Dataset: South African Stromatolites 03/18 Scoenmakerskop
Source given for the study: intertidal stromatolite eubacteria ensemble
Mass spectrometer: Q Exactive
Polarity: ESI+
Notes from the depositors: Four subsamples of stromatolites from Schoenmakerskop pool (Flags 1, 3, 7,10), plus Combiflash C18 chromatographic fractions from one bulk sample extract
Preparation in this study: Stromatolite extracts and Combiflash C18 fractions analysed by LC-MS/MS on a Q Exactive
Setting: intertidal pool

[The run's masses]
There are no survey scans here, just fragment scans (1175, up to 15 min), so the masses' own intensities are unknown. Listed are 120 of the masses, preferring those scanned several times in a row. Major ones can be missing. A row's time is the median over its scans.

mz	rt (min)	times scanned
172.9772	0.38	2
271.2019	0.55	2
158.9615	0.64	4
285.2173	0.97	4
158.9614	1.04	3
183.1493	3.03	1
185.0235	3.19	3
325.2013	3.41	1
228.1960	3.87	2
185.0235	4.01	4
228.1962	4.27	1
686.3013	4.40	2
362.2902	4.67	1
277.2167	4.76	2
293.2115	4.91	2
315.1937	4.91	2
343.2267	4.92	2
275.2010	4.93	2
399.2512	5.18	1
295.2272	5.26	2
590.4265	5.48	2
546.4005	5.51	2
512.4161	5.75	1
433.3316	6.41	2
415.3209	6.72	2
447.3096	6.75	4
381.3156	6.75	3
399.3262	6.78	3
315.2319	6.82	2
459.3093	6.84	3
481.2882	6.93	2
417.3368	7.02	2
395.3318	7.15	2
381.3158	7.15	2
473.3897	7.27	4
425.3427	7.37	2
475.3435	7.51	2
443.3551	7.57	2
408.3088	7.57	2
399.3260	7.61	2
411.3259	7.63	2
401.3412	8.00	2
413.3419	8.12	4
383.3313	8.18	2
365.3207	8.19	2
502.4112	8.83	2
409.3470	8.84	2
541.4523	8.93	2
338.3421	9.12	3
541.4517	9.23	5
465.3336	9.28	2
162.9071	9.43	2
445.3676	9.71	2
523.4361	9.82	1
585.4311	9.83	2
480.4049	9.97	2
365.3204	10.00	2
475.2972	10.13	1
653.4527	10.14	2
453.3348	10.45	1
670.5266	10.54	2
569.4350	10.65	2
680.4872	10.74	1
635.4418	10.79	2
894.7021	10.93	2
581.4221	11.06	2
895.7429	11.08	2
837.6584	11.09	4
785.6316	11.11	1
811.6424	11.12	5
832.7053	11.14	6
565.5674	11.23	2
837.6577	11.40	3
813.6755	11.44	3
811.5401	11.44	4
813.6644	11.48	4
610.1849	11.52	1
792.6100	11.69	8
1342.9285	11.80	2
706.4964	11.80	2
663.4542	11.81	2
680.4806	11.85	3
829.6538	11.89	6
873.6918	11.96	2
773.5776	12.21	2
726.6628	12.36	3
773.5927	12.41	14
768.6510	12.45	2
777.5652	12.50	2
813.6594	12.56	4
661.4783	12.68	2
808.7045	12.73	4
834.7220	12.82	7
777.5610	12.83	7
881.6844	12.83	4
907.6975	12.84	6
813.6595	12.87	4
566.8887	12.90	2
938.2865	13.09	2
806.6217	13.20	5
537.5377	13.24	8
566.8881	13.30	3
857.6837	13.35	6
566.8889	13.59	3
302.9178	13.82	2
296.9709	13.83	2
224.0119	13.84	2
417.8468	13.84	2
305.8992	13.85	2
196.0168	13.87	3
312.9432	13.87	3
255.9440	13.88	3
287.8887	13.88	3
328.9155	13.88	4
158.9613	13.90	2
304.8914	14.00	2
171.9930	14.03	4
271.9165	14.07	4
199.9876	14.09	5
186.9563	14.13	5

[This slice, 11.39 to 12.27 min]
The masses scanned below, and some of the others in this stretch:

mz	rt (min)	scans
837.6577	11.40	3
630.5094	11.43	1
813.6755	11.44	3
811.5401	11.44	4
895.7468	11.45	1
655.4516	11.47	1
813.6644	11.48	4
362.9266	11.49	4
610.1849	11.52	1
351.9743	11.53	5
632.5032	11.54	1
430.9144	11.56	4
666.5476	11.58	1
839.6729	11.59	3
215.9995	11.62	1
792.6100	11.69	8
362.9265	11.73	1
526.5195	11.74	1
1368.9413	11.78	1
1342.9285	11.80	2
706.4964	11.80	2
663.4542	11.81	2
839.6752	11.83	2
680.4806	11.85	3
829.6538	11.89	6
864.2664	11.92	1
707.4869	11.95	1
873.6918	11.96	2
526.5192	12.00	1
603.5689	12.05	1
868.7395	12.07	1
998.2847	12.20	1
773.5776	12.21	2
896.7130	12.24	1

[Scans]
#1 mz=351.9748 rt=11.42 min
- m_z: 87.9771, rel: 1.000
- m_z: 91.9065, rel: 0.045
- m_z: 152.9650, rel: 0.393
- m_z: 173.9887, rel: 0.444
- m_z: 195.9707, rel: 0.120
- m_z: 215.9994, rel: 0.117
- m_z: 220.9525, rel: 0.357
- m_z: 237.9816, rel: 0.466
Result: Likely inorganic or metal-containing ion. Estimated probability 0.80.

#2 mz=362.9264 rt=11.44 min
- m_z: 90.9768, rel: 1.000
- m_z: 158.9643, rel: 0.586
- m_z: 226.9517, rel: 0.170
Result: Likely salt cluster ion. Estimated probability 0.94.

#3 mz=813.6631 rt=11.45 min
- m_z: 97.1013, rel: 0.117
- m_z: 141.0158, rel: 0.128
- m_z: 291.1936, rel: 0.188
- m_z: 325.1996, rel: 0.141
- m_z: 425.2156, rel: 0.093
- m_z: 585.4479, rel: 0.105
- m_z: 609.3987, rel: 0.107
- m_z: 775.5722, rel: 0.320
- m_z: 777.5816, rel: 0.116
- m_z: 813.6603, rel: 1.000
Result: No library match. Formula: undetermined. By mass alone: 97.1013 C7H13+.

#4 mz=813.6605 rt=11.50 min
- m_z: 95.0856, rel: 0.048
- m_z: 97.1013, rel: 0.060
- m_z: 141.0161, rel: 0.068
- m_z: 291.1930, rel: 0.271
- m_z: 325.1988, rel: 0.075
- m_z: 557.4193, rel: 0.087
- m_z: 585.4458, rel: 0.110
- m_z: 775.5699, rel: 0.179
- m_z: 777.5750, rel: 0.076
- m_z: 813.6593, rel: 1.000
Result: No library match. Formula: undetermined. By mass alone: 97.1013 C7H13+, 95.0856 C7H11+.

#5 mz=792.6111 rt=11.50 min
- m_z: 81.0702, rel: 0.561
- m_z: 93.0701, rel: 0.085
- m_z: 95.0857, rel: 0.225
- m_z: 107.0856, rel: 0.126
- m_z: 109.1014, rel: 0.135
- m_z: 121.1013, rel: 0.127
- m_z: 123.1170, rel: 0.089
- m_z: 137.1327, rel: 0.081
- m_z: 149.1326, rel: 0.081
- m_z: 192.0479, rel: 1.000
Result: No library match. Formula: undetermined. By mass alone: 149.1326 C11H17+, 137.1327 C10H17+, 123.1170 C9H15+, 121.1013 C9H13+, 109.1014 C8H13+, 107.0856 C8H11+, 95.0857 C7H11+, 93.0701 C7H9+, 81.0702 C6H9+.

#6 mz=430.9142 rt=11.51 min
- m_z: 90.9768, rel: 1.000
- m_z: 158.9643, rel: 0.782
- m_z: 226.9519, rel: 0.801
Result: Likely salt cluster ion. Estimated probability 0.84.

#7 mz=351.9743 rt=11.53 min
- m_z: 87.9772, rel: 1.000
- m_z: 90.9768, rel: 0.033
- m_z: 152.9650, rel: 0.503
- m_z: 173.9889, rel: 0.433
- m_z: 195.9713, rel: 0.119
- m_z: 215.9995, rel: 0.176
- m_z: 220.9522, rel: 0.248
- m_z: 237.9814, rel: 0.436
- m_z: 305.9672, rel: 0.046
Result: Likely inorganic or metal-containing ion. Estimated probability 0.80.

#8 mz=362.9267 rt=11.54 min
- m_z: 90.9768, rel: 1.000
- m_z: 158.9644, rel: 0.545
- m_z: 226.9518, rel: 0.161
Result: Likely salt cluster ion. Estimated probability 0.94.

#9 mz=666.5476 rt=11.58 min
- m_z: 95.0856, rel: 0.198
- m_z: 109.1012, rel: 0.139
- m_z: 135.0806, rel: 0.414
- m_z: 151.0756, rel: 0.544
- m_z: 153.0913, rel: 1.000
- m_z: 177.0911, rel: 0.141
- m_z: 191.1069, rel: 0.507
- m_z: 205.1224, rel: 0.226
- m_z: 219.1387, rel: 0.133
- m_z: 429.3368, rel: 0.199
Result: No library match. Ranked ion formulas (unconfirmed): C43H72NO4+ 0.58. If right, neutral C43H68O4, [M+NH4]+. Assuming C43H72NO4+: assigned product ions: 429.3368 C28H45O3+, 219.1387 C14H19O2+, 205.1224 C13H17O2+, 191.1069 C12H15O2+, 177.0911 C11H13O2+, 153.0913 C9H13O2+, 151.0756 C9H11O2+, 135.0806 C9H11O+, 109.1012 C8H13+, 95.0856 C7H11+.

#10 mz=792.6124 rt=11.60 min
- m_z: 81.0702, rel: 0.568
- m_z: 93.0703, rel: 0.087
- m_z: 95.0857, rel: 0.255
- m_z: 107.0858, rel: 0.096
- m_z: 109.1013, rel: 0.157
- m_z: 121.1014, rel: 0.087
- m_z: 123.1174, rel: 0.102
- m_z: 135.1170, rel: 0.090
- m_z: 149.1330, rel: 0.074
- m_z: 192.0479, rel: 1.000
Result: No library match. Formula: undetermined. By mass alone: 149.1330 C11H17+, 135.1170 C10H15+, 123.1174 C9H15+, 121.1014 C9H13+, 109.1013 C8H13+, 107.0858 C8H11+, 95.0857 C7H11+, 93.0703 C7H9+, 81.0702 C6H9+.

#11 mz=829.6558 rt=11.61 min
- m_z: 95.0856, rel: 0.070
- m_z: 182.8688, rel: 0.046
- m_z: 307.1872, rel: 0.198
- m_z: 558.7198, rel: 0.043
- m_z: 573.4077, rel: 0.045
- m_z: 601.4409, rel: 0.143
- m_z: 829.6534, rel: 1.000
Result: Ion formula probably C54H86NO5+. What was isolated is the M+1 isotope of that ion.

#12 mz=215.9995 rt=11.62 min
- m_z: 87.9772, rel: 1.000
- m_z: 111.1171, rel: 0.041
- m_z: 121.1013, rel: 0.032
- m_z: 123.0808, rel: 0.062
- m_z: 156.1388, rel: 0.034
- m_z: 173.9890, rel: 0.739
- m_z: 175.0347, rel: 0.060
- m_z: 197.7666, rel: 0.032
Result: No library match. Formula: undetermined. Neutral losses: C2H2O to 173.9890.

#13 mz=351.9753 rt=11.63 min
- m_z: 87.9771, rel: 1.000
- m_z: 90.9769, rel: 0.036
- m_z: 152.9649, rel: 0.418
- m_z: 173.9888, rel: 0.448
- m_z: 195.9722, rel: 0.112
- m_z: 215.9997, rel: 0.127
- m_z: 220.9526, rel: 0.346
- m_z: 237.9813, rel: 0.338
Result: Likely inorganic or metal-containing ion. Estimated probability 0.80.

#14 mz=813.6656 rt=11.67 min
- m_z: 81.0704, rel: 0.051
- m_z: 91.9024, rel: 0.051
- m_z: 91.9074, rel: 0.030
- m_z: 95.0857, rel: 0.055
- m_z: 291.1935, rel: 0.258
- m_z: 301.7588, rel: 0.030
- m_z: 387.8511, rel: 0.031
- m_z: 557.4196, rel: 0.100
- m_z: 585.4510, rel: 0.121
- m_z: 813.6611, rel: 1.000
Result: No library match. Formula: undetermined. By mass alone: 95.0857 C7H11+, 81.0704 C6H9+.

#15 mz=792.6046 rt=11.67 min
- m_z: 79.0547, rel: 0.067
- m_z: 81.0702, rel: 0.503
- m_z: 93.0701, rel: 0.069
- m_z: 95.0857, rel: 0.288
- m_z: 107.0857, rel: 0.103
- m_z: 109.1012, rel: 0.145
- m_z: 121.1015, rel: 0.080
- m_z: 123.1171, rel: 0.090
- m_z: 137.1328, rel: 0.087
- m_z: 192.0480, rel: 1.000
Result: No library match. Formula: undetermined. By mass alone: 137.1328 C10H17+, 123.1171 C9H15+, 121.1015 C9H13+, 109.1012 C8H13+, 107.0857 C8H11+, 95.0857 C7H11+, 93.0701 C7H9+, 81.0702 C6H9+, 79.0547 C6H7+.

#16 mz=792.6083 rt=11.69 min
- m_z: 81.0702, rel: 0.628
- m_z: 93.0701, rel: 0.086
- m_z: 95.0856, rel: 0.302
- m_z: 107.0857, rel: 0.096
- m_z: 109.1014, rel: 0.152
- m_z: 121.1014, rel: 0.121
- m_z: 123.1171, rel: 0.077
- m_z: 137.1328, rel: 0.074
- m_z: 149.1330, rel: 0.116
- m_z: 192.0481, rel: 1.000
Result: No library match. Formula: undetermined. By mass alone: 149.1330 C11H17+, 137.1328 C10H17+, 123.1171 C9H15+, 121.1014 C9H13+, 109.1014 C8H13+, 107.0857 C8H11+, 95.0856 C7H11+, 93.0701 C7H9+, 81.0702 C6H9+.

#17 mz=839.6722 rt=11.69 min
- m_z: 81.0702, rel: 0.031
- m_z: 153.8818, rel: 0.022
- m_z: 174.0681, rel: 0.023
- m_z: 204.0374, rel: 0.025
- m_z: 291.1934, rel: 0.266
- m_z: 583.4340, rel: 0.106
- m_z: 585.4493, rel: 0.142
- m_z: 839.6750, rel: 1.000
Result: Ion formula probably C51H92NaO7+.
Peak formulas, by exact mass:
839.6750 precursor
585.4493 C35H62NaO5+
583.4340 C35H60NaO5+
291.1934 C16H28NaO3+
81.0702 C6H9+

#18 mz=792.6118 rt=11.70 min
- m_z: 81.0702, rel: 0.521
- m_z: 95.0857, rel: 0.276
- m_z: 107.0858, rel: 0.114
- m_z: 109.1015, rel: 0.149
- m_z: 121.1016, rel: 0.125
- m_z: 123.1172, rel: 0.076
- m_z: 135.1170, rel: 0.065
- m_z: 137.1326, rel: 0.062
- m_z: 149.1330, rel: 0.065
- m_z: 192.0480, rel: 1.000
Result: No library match. Formula: undetermined. By mass alone: 149.1330 C11H17+, 137.1326 C10H17+, 135.1170 C10H15+, 123.1172 C9H15+, 121.1016 C9H13+, 109.1015 C8H13+, 107.0858 C8H11+, 95.0857 C7H11+, 81.0702 C6H9+.

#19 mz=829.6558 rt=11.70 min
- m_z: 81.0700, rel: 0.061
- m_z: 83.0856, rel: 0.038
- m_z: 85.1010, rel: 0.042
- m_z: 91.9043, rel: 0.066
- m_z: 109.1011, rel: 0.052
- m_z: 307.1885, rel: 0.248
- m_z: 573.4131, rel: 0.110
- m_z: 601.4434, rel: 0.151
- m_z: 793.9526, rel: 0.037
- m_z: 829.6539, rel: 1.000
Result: Ion formula probably C54H86NO5+. What was isolated is the M+1 isotope of that ion.

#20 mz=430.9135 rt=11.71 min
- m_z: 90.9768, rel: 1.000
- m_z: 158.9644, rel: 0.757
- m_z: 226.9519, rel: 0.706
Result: Likely salt cluster ion. Estimated probability 0.84.

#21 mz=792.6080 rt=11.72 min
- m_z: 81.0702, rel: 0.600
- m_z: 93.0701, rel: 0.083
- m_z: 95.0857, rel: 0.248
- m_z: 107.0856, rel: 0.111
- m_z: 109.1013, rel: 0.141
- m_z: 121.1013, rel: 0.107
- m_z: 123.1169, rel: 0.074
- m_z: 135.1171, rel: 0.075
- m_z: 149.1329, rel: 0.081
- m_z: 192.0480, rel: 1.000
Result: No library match. Formula: undetermined. By mass alone: 149.1329 C11H17+, 135.1171 C10H15+, 123.1169 C9H15+, 121.1013 C9H13+, 109.1013 C8H13+, 107.0856 C8H11+, 95.0857 C7H11+, 93.0701 C7H9+, 81.0702 C6H9+.

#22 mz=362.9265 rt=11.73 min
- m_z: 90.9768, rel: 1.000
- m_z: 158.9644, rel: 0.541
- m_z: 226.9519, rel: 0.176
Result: Likely salt cluster ion. Estimated probability 0.80.

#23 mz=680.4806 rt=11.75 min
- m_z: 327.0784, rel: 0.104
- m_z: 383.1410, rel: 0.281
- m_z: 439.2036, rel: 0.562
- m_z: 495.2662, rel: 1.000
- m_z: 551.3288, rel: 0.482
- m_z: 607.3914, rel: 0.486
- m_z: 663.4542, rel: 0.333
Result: Likely Tris(2,4-di-tert-butylphenyl)phosphate, CC(C)(C)c1ccc(OP(=O)(Oc2ccc(C(C)(C)C)cc2C(C)(C)C)Oc2ccc(C(C)(C)C)cc2C(C)(C)C)c(C(C)(C)C)c1 (C42H63O4P, [M+NH4]+). Estimated probability 0.84.
Chance of each structure for C42H63O4P [M+NH4]+:
Tris(2,4-di-tert-butylphenyl)phosphate, CC(C)(C)c1ccc(OP(=O)(Oc2ccc(C(C)(C)C)cc2C(C)(C)C)Oc2ccc(C(C)(C)C)cc2C(C)(C)C)c(C(C)(C)C)c1, p=84%
something else, p=16%
Peak formulas, by exact mass:
663.4542 C42H64O4P+
607.3914 C38H56O4P+
551.3288 C34H48O4P+
495.2662 C30H40O4P+
439.2036 C26H32O4P+
383.1410 C22H24O4P+
327.0784 C18H16O4P+

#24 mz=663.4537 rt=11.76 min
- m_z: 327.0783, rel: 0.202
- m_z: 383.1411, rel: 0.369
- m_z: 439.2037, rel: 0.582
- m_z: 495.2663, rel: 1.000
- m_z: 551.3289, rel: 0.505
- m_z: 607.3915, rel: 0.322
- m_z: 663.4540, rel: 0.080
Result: Appears at about the same time as scan 23, and together they fit one molecule, C42H63O4P, as [M+NH4]+ there and [M+H]+ here. C42H63O4P, seen as [M+H]+. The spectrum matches Tris(2,4-di-tert-butylphenyl)phosphate, CC(C)(C)c1ccc(OP(=O)(Oc2ccc(C(C)(C)C)cc2C(C)(C)C)Oc2ccc(C(C)(C)C)cc2C(C)(C)C)c(C(C)(C)C)c1 (MSI level 2).
Peak formulas, by exact mass:
663.4540 precursor
607.3915 C38H56O4P+
551.3289 C34H48O4P+
495.2663 C30H40O4P+
439.2037 C26H32O4P+
383.1411 C22H24O4P+

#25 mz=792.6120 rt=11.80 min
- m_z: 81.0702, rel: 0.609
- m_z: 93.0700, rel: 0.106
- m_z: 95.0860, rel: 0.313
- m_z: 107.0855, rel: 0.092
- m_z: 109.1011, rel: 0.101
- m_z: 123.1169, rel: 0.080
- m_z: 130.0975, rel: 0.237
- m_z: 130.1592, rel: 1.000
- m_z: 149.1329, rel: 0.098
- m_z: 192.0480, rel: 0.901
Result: Ion formula probably C50H82NO6+. This scan alone may not settle the call. Estimated probability 0.50.
Peak formulas, by exact mass:
149.1329 C11H17+
123.1169 C9H15+
109.1011 C8H13+
107.0855 C8H11+
95.0860 C7H11+
93.0700 C7H9+
81.0702 C6H9+

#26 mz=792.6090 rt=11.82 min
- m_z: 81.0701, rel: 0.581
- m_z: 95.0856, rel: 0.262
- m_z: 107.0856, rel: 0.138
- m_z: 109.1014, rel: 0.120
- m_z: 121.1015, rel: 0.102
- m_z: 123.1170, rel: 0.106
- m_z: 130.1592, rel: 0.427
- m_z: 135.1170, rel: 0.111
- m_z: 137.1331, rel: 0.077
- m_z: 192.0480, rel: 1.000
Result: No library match. Formula: undetermined. By mass alone: 137.1331 C10H17+, 135.1170 C10H15+, 130.1592 C8H20N+, 123.1170 C9H15+, 121.1015 C9H13+, 109.1014 C8H13+, 107.0856 C8H11+, 95.0856 C7H11+, 81.0701 C6H9+.

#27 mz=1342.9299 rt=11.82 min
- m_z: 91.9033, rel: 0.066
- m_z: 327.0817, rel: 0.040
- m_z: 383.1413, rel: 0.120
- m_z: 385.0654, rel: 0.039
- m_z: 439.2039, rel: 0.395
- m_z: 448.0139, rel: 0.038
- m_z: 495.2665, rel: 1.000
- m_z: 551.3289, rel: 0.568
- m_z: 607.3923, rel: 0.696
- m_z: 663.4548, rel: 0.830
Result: Comes out with scan 23, and together they fit one molecule, C42H63O4P, as [M+NH4]+ there and [2M+NH4]+ here. So this ion is probably C84H130NO8P2+.

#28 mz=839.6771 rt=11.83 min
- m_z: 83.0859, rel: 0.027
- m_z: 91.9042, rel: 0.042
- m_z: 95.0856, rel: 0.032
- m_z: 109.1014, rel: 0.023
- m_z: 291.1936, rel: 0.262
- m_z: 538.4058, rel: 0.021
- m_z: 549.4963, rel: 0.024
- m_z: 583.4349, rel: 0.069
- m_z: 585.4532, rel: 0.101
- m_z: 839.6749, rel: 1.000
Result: Ion formula probably C51H92NaO7+.
Peak formulas, by exact mass:
839.6749 precursor
585.4532 C37H61O5+
583.4349 C35H60NaO5+
291.1936 C16H28NaO3+
109.1014 C8H13+
95.0856 C7H11+
83.0859 C6H11+

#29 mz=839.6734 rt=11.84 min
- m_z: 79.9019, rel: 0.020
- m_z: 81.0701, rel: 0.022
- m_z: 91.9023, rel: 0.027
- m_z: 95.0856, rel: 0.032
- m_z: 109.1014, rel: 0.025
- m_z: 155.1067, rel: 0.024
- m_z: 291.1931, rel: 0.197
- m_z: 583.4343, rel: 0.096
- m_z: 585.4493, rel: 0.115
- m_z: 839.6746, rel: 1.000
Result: Ion formula probably C51H92NaO7+.
Peak formulas, by exact mass:
839.6746 precursor
585.4493 C35H62NaO5+
583.4343 C35H60NaO5+
291.1931 C16H28NaO3+
155.1067 C9H15O2+
109.1014 C8H13+
95.0856 C7H11+
81.0701 C6H9+

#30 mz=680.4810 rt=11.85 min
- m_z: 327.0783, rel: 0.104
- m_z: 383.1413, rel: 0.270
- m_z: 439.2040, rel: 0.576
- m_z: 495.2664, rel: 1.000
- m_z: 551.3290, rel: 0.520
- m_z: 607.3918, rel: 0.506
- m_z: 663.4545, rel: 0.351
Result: Likely Tris(2,4-di-tert-butylphenyl)phosphate, CC(C)(C)c1ccc(OP(=O)(Oc2ccc(C(C)(C)C)cc2C(C)(C)C)Oc2ccc(C(C)(C)C)cc2C(C)(C)C)c(C(C)(C)C)c1 (C42H63O4P, [M+NH4]+). Estimated probability 0.84.
Chance of each structure for C42H63O4P [M+NH4]+:
Tris(2,4-di-tert-butylphenyl)phosphate, CC(C)(C)c1ccc(OP(=O)(Oc2ccc(C(C)(C)C)cc2C(C)(C)C)Oc2ccc(C(C)(C)C)cc2C(C)(C)C)c(C(C)(C)C)c1, p=84%
something else, p=16%
Peak formulas, by exact mass:
663.4545 C42H64O4P+
607.3918 C38H56O4P+
551.3290 C34H48O4P+
495.2664 C30H40O4P+
439.2040 C26H32O4P+
383.1413 C22H24O4P+
327.0783 C18H16O4P+

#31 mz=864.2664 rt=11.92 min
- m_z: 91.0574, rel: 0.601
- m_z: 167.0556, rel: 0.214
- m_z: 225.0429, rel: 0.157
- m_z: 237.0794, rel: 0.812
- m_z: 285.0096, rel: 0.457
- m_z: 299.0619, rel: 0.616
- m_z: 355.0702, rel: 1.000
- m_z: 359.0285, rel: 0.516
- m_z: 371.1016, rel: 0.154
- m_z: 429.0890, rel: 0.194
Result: Likely siloxane background ion. Estimated probability 0.95.

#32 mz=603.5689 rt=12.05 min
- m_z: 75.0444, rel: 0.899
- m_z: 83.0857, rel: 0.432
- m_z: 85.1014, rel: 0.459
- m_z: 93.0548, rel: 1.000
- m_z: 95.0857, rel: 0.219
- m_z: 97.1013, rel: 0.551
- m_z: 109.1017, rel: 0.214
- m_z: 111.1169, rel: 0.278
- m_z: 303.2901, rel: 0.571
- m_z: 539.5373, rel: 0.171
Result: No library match. Ranked ion formulas (unconfirmed): C35H75N2O5+ 0.22. By mass alone: 111.1169 C8H15+, 109.1017 C8H13+, 97.1013 C7H13+, 95.0857 C7H11+, 93.0548 C3H9O3+, 85.1014 C6H13+, 83.0857 C6H11+, 75.0444 C3H7O2+.

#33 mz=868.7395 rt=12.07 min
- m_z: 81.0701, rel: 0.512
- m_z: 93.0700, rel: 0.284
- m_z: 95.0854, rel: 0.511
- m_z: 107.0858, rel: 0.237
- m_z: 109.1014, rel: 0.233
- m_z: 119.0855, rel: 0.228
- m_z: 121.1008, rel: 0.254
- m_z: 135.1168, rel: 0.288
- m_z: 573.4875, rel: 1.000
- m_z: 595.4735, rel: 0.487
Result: triacylglycerol; TG 52:6; C55H94O6; [M+NH4]+.
Peak formulas, by exact mass:
595.4735 C39H63O4+
573.4875 C37H65O4+
135.1168 C10H15+
121.1008 C9H13+
119.0855 C9H11+
109.1014 C8H13+
107.0858 C8H11+
95.0854 C7H11+
93.0700 C7H9+
81.0701 C6H9+

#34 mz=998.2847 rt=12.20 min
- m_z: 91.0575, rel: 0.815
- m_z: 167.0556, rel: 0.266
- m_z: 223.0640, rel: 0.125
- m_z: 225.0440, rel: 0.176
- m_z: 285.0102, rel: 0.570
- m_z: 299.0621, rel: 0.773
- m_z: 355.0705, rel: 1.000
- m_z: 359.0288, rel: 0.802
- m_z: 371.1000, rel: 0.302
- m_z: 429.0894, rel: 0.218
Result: Likely siloxane background ion. Estimated probability 0.95.

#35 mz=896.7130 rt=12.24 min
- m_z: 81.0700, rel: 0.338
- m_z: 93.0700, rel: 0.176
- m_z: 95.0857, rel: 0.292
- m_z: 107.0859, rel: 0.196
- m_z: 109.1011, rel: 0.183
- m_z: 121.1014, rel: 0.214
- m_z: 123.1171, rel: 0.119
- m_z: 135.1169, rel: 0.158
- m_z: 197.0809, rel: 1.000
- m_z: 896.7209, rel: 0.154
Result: Ion formula probably C59H94NO5+. Estimated probability 0.50.
Peak formulas, by exact mass:
896.7209 precursor
197.0809 C10H13O4+
135.1169 C10H15+
123.1171 C9H15+
121.1014 C9H13+
109.1011 C8H13+
107.0859 C8H11+
95.0857 C7H11+
93.0700 C7H9+
81.0700 C6H9+

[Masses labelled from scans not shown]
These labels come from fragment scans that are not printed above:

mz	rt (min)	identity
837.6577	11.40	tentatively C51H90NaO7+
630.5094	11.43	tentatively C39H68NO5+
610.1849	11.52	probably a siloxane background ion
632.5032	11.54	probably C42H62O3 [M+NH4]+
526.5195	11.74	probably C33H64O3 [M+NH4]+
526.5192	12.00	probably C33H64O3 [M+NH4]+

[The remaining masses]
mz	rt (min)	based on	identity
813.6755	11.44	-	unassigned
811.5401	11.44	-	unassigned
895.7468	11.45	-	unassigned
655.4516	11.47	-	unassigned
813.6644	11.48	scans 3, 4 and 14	unassigned
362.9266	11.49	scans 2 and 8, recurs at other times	probably a salt cluster ion (perhaps background, or a peak's tail)
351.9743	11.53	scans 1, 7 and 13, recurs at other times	probably an inorganic or metal-containing ion (perhaps background, or a peak's tail)
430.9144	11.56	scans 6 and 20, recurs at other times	probably a salt cluster ion (perhaps background, or a peak's tail)
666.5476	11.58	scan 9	unassigned
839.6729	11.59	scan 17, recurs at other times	tentatively C51H92NaO7+ (perhaps background, or a peak's tail)
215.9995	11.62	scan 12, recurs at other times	unassigned (perhaps background, or a peak's tail)
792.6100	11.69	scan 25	tentatively C50H82NO6+
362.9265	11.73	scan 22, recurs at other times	probably a salt cluster ion (perhaps background, or a peak's tail)
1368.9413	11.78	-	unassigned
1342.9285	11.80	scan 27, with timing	probably [2M+NH4]+ of the molecule that gives 663.4542 (putatively Tris(2,4-di-tert-butylphenyl)phosphate), usually a lab contaminant
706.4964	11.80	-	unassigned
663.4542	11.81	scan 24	putatively Tris(2,4-di-tert-butylphenyl)phosphate, C42H63O4P [M+H]+, usually a lab contaminant
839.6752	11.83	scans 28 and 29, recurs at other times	tentatively C51H92NaO7+ (perhaps background, or a peak's tail)
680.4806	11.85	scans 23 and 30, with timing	probably [M+NH4]+ of the molecule that gives 663.4542 (putatively Tris(2,4-di-tert-butylphenyl)phosphate), usually a lab contaminant
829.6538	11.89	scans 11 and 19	perhaps an isotope peak of C54H86NO5+
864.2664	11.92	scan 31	probably a siloxane background ion
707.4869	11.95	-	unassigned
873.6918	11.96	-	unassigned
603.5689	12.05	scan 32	unassigned
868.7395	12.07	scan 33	TG 52:6, C55H94O6 [M+NH4]+
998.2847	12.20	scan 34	probably a siloxane background ion
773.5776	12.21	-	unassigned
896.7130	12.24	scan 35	tentatively C59H94NO5+

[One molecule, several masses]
- At 11.81 min, 3 masses probably come from one molecule, putatively Tris(2,4-di-tert-butylphenyl)phosphate (C42H63O4P), usually a lab contaminant: 663.4542 [M+H]+, 680.4806 [M+NH4]+ and 1342.9285 [2M+NH4]+.